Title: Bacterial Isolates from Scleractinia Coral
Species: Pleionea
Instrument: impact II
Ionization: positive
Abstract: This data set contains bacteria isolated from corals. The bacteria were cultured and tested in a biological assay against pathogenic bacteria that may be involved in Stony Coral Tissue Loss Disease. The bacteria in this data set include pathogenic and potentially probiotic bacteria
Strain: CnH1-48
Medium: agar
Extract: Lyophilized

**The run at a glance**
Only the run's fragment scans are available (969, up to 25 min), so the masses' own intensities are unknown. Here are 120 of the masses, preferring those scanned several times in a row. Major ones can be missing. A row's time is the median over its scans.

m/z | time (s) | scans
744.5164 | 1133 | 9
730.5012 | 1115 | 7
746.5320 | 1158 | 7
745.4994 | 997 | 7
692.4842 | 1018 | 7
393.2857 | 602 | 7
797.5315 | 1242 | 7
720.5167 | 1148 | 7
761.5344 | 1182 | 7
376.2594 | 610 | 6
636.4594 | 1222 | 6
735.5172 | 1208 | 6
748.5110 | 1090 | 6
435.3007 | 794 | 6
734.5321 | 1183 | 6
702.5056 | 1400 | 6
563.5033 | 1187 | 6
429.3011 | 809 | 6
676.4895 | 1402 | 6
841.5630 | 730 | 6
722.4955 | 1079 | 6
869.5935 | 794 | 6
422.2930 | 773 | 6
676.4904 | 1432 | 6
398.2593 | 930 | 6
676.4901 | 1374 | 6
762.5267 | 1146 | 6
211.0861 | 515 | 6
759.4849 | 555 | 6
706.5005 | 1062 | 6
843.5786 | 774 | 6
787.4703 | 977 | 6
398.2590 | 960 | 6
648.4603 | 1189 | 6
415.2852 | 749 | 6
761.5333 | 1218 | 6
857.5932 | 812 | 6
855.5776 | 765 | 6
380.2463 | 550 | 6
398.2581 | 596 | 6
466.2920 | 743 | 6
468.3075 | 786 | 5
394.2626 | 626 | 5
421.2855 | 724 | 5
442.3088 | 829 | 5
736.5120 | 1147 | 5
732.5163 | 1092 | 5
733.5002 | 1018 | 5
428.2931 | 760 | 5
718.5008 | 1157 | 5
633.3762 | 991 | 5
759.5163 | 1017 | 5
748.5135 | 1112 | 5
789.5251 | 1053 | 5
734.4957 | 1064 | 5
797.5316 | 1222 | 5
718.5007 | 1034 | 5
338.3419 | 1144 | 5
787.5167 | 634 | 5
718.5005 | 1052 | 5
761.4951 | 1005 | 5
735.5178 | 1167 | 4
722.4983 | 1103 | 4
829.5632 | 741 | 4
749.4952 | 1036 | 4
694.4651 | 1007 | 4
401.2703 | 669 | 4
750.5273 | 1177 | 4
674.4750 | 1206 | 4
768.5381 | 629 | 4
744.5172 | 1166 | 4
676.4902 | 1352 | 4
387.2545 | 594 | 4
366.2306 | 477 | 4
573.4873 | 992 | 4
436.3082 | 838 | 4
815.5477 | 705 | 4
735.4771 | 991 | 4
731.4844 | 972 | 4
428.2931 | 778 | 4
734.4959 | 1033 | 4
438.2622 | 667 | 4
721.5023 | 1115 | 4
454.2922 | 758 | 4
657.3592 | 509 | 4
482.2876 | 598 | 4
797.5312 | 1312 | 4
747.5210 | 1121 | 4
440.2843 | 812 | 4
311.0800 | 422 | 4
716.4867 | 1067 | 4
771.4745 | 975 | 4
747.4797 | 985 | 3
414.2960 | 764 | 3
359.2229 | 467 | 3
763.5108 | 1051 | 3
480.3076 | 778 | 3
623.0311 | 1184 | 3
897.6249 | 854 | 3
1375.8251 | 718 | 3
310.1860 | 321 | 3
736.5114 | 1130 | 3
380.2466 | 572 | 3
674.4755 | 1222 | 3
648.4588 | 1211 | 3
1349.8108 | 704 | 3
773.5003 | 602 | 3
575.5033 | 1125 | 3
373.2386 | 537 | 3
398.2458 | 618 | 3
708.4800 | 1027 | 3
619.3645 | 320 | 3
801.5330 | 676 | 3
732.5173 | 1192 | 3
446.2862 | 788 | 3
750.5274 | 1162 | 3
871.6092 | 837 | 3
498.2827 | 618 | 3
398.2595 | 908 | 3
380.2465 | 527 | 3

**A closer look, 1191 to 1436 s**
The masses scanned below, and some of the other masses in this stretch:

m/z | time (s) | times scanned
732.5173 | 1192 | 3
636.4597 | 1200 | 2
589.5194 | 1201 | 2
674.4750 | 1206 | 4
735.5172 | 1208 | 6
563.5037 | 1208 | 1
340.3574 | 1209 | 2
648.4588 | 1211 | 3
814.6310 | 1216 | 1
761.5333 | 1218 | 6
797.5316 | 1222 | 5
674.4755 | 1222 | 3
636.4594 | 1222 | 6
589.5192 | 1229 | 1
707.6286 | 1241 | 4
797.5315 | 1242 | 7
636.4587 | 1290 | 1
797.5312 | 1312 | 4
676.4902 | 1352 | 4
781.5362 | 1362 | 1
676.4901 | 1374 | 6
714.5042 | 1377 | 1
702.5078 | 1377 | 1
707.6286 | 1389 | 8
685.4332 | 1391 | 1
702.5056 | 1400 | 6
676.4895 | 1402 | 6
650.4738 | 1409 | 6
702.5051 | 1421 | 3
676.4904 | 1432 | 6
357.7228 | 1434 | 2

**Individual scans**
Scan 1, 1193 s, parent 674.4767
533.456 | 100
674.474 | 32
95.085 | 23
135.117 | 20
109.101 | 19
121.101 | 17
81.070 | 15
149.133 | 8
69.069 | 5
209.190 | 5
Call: [M+H]+ of PE 31:2, C36H68NO8P (rule-based lipid annotation).
Peak assignments:
  69.069: C5H9+
  81.070: C6H9+
  95.085: C7H11+
  109.101: C8H13+
  121.101: C9H13+
  135.117: C10H15+
  149.133: C11H17+
  209.190: C14H25O+
  533.456: C34H61O4+
  674.474: C36H69NO8P+ (precursor)

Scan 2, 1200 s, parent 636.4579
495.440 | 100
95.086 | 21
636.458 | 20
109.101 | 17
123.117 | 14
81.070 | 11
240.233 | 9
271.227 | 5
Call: PE 28:0, C33H66NO8P, [M+H]+; phosphatidylethanolamine by its class-specific fragments.
Peak assignments:
  81.070: C6H9+
  95.086: C7H11+
  109.101: C8H13+
  123.117: C9H15+
  240.233: C15H30NO+
  271.227: C16H31O3+
  495.440: C31H59O4+
  636.458: C33H67NO8P+ (precursor)

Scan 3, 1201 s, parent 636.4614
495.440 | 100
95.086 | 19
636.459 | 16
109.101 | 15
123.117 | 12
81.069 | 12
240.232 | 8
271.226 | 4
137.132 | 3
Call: PE 28:0, C33H66NO8P, [M+H]+; phosphatidylethanolamine by its class-specific fragments.
Peak assignments:
  81.069: C6H9+
  95.086: C7H11+
  109.101: C8H13+
  123.117: C9H15+
  240.232: C15H30NO+
  271.226: C16H31O3+
  495.440: C31H59O4+
  636.459: C33H67NO8P+ (precursor)

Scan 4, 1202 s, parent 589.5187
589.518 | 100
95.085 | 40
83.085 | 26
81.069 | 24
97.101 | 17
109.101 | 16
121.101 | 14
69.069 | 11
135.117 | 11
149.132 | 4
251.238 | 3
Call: Likely formula C38H70O5 ([M+H-H2O]+, ion C38H69O4+).
Peak assignments:
  69.069: C5H9+
  81.069: C6H9+
  83.085: C6H11+
  95.085: C7H11+
  97.101: C7H13+
  109.101: C8H13+
  121.101: C9H13+
  135.117: C10H15+
  149.132: C11H17+
  251.238: C17H31O+
  589.518: C38H69O4+ (precursor)

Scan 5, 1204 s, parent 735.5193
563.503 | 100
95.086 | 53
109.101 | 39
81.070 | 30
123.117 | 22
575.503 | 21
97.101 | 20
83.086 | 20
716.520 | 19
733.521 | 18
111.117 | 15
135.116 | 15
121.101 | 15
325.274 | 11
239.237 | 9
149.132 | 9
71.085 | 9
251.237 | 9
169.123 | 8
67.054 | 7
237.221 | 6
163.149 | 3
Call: Likely formula C39H75O10P ([M+H]+, ion C39H76O10P+).
Peak assignments:
  67.054: C5H7+
  71.085: C5H11+
  81.070: C6H9+
  83.086: C6H11+
  95.086: C7H11+
  97.101: C7H13+
  109.101: C8H13+
  111.117: C8H15+
  121.101: C9H13+
  123.117: C9H15+
  135.116: C10H15+
  149.132: C11H17+
  169.123: C10H17O2+
  237.221: C16H29O+
  239.237: C16H31O+
  251.237: C17H31O+
  325.274: C20H37O3+
  563.503: C36H67O4+
  575.503: C37H67O4+

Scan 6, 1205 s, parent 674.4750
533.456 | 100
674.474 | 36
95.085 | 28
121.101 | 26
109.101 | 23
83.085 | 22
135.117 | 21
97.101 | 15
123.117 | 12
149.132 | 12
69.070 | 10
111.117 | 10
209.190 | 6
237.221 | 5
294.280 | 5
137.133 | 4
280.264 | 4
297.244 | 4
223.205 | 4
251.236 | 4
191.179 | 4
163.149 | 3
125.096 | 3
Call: phosphatidylethanolamine; PE 31:2; C36H68NO8P; [M+H]+. Sum composition; the individual chains are not resolved.
Peak assignments:
  69.070: C5H9+
  83.085: C6H11+
  95.085: C7H11+
  97.101: C7H13+
  109.101: C8H13+
  111.117: C8H15+
  121.101: C9H13+
  123.117: C9H15+
  135.117: C10H15+
  137.133: C10H17+
  149.132: C11H17+
  209.190: C14H25O+
  237.221: C16H29O+
  280.264: C18H34NO+
  294.280: C19H36NO+
  297.244: C18H33O3+
  533.456: C34H61O4+
  674.474: C36H69NO8P+ (precursor)

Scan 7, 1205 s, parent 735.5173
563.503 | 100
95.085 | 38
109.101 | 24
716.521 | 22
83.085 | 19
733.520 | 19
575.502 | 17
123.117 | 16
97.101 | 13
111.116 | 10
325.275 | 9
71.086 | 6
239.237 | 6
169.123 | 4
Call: Likely formula C39H75O10P ([M+H]+, ion C39H76O10P+). Likely class: Glycerophospholipids.
Peak assignments:
  71.086: C5H11+
  83.085: C6H11+
  95.085: C7H11+
  97.101: C7H13+
  109.101: C8H13+
  111.116: C8H15+
  123.117: C9H15+
  169.123: C10H17O2+
  239.237: C16H31O+
  325.275: C20H37O3+
  563.503: C36H67O4+
  575.502: C37H67O4+

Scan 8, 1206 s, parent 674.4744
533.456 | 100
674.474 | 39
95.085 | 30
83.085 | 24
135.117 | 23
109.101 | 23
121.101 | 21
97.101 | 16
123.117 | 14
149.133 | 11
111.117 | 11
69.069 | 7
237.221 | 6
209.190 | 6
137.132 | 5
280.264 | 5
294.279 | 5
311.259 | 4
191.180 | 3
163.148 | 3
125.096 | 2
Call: Lipid: PE 31:2 (C36H68NO8P, [M+H]+).
Peak assignments:
  69.069: C5H9+
  83.085: C6H11+
  95.085: C7H11+
  97.101: C7H13+
  109.101: C8H13+
  111.117: C8H15+
  121.101: C9H13+
  123.117: C9H15+
  135.117: C10H15+
  137.132: C10H17+
  149.133: C11H17+
  209.190: C14H25O+
  237.221: C16H29O+
  280.264: C18H34NO+
  294.279: C19H36NO+
  311.259: C19H35O3+
  533.456: C34H61O4+
  674.474: C36H69NO8P+ (precursor)

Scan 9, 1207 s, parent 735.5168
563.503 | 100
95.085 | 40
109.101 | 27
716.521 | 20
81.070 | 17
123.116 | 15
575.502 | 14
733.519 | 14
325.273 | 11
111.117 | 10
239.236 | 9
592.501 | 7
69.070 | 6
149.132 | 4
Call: Likely formula C39H75O10P ([M+H]+, ion C39H76O10P+). Likely class: Glycerophospholipids.
Peak assignments:
  69.070: C5H9+
  81.070: C6H9+
  95.085: C7H11+
  109.101: C8H13+
  111.117: C8H15+
  123.116: C9H15+
  149.132: C11H17+
  239.236: C16H31O+
  325.273: C20H37O3+
  563.503: C36H67O4+
  575.502: C37H67O4+

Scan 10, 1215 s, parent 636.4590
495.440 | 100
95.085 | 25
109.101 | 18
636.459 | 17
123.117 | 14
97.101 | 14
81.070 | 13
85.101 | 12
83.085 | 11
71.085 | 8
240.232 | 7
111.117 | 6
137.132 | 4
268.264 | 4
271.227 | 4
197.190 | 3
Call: Lipid: PE 28:0 (C33H66NO8P, [M+H]+).
Peak assignments:
  71.085: C5H11+
  81.070: C6H9+
  83.085: C6H11+
  85.101: C6H13+
  95.085: C7H11+
  97.101: C7H13+
  109.101: C8H13+
  111.117: C8H15+
  123.117: C9H15+
  137.132: C10H17+
  240.232: C15H30NO+
  495.440: C31H59O4+
  636.459: C33H67NO8P+ (precursor)

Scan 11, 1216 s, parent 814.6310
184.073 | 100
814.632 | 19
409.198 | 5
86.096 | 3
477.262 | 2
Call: Likely formula C46H88NO8P ([M+H]+, ion C46H89NO8P+).
Peak assignments:
  184.073: C5H15NO4P+
  409.198: C18H34O8P+
  814.632: C46H89NO8P+ (precursor)

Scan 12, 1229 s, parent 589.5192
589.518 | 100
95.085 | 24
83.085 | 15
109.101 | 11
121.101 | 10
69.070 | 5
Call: Ion formula C38H69O4+; adduct and structure open.
Peak assignments:
  69.070: C5H9+
  83.085: C6H11+
  95.085: C7H11+
  109.101: C8H13+
  121.101: C9H13+
  589.518: C38H69O4+ (precursor)

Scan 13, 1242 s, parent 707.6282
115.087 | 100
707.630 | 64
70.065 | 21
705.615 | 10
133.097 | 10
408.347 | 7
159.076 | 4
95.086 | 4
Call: Likely formula C43H82N2O5 ([M+H]+, ion C43H83N2O5+).
Ranked candidates for C43H82N2O5 [M+H]+:
  0.09 CCCCCCCCC=CCCCCCCCC(=O)OC(CCCCCCCCCCC)CCCCCCCC(=O)NC(CCCN)C(=O)O
  0.03 CCCCCCCCC=CCCCC(CCCCCCCC(=O)NC(CCCN)C(=O)O)OC(=O)CCCCCCCCCCCCCCC
  0.03 CCCCCCCCC=CC(CCCCCCCCC(=O)NC(CCCN)C(=O)O)OC(=O)CCCCCCCCCCCCCCCCC
  0.85 other
Peak assignments:
  70.065: C4H8N+
  115.087: C5H11N2O+
  133.097: C5H13N2O2+
  159.076: C6H11N2O3+
  408.347: C25H46NO3+
  707.630: C43H83N2O5+ (precursor)

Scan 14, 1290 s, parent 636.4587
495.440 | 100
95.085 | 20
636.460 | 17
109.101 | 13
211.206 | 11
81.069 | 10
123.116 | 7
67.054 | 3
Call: Lipid: PE 28:0 (C33H66NO8P, [M+H]+). Sum composition; the individual chains are not resolved.
Peak assignments:
  81.069: C6H9+
  95.085: C7H11+
  109.101: C8H13+
  123.116: C9H15+
  211.206: C14H27O+
  495.440: C31H59O4+
  636.460: C33H67NO8P+ (precursor)

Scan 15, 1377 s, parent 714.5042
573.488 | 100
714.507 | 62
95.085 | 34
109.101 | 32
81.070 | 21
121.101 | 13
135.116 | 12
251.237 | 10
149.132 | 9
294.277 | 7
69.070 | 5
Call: PE 34:3, C39H72NO8P, [M+H]+; phosphatidylethanolamine by its class-specific fragments.
Peak assignments:
  69.070: C5H9+
  81.070: C6H9+
  95.085: C7H11+
  109.101: C8H13+
  121.101: C9H13+
  135.116: C10H15+
  149.132: C11H17+
  251.237: C17H31O+
  294.277: C19H36NO+
  573.488: C37H65O4+
  714.507: C39H73NO8P+ (precursor)

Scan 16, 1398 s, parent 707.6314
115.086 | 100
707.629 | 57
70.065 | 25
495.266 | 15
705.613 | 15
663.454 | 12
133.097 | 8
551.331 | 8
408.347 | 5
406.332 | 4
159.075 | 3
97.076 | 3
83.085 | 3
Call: Likely formula C43H82N2O5 ([M+H]+, ion C43H83N2O5+). Likely class: Carboxylic acids and derivatives.
Ranked candidates for C43H82N2O5 [M+H]+:
  0.09 CCCCCCCCC=CCCCCCCCC(=O)OC(CCCCCCCCCCC)CCCCCCCC(=O)NC(CCCN)C(=O)O
  0.03 CCCCCCCCC=CCCCC(CCCCCCCC(=O)NC(CCCN)C(=O)O)OC(=O)CCCCCCCCCCCCCCC
  0.03 CCCCCCCCC=CC(CCCCCCCCC(=O)NC(CCCN)C(=O)O)OC(=O)CCCCCCCCCCCCCCCCC
  0.85 other
Peak assignments:
  70.065: C4H8N+
  115.086: C5H11N2O+
  133.097: C5H13N2O2+
  408.347: C25H46NO3+
  707.629: C43H83N2O5+ (precursor)

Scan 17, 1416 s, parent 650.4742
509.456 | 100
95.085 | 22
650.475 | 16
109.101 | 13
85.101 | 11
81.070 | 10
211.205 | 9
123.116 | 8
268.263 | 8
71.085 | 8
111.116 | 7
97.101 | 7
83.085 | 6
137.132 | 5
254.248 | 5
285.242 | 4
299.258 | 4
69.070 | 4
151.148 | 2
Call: PE 29:0, C34H68NO8P, [M+H]+; phosphatidylethanolamine by its class-specific fragments.
Peak assignments:
  71.085: C5H11+
  81.070: C6H9+
  83.085: C6H11+
  85.101: C6H13+
  95.085: C7H11+
  97.101: C7H13+
  109.101: C8H13+
  111.116: C8H15+
  123.116: C9H15+
  137.132: C10H17+
  211.205: C14H27O+
  254.248: C16H32NO+
  268.263: C17H34NO+
  285.242: C17H33O3+
  299.258: C18H35O3+
  509.456: C32H61O4+
  650.475: C34H69NO8P+ (precursor)

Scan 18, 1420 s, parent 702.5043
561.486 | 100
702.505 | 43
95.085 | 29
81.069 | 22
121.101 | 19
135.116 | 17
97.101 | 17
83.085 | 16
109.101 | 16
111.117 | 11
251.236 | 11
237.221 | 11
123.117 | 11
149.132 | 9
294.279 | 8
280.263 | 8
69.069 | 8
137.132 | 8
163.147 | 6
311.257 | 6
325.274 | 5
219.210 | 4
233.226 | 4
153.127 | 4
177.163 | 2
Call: Fragments are those of a phosphatidylethanolamine. Mass fits PE 33:2, C38H72NO8P, as [M+H]+.
Peak assignments:
  69.069: C5H9+
  81.069: C6H9+
  83.085: C6H11+
  95.085: C7H11+
  97.101: C7H13+
  109.101: C8H13+
  111.117: C8H15+
  121.101: C9H13+
  123.117: C9H15+
  135.116: C10H15+
  137.132: C10H17+
  149.132: C11H17+
  163.147: C12H19+
  219.210: C16H27+
  233.226: C17H29+
  237.221: C16H29O+
  251.236: C17H31O+
  280.263: C18H34NO+
  294.279: C19H36NO+
  311.257: C19H35O3+
  325.274: C20H37O3+
  561.486: C36H65O4+
  702.505: C38H73NO8P+ (precursor)

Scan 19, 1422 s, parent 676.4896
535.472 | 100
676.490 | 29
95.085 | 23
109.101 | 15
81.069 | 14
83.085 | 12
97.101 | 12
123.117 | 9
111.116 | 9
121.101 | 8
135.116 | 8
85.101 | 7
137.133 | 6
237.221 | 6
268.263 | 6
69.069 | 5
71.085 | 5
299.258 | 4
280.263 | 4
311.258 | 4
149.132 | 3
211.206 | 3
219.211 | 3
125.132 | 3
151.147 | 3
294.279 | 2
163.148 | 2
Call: Level 3: PE 31:1 | C36H70NO8P | [M+H]+.
Peak assignments:
  69.069: C5H9+
  71.085: C5H11+
  81.069: C6H9+
  83.085: C6H11+
  85.101: C6H13+
  95.085: C7H11+
  97.101: C7H13+
  109.101: C8H13+
  111.116: C8H15+
  121.101: C9H13+
  123.117: C9H15+
  135.116: C10H15+
  137.133: C10H17+
  237.221: C16H29O+
  268.263: C17H34NO+
  535.472: C34H63O4+
  676.490: C36H71NO8P+ (precursor)

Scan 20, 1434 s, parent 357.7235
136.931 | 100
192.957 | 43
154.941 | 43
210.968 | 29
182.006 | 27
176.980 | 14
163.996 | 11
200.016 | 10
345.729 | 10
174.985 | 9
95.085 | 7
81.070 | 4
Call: Reads as inorganic or metal-containing ion.

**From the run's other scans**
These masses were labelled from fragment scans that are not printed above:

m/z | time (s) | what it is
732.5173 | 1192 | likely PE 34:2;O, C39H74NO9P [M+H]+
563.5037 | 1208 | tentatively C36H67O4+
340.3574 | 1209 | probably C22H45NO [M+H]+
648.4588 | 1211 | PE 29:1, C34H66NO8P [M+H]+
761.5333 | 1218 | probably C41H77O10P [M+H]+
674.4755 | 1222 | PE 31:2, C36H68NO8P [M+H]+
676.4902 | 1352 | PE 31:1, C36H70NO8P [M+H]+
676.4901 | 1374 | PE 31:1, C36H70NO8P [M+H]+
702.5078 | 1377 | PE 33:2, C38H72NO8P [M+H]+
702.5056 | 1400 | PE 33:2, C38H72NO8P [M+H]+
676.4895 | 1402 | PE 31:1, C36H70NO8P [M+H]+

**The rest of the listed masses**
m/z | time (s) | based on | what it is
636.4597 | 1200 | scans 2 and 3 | PE 28:0, C33H66NO8P [M+H]+
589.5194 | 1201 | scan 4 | probably C38H70O5 [M+H-H2O]+
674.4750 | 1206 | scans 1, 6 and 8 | PE 31:2, C36H68NO8P [M+H]+
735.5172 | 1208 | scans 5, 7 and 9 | probably C39H75O10P [M+H]+
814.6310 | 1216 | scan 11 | probably C46H88NO8P [M+H]+
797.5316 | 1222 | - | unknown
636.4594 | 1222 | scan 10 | PE 28:0, C33H66NO8P [M+H]+
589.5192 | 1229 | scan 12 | C38H69O4+
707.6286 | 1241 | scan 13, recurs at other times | probably C43H82N2O5 [M+H]+ (perhaps background, or a peak's tail)
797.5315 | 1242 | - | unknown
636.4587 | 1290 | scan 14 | PE 28:0, C33H66NO8P [M+H]+
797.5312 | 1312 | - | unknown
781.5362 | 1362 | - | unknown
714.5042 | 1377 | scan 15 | PE 34:3, C39H72NO8P [M+H]+
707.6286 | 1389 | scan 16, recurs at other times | probably C43H82N2O5 [M+H]+ (perhaps background, or a peak's tail)
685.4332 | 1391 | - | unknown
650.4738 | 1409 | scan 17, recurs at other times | PE 29:0, C34H68NO8P [M+H]+ (perhaps background, or a peak's tail)
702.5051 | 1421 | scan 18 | PE 33:2, C38H72NO8P [M+H]+
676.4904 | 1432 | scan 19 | PE 31:1, C36H70NO8P [M+H]+
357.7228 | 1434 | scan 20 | probably an inorganic or metal-containing ion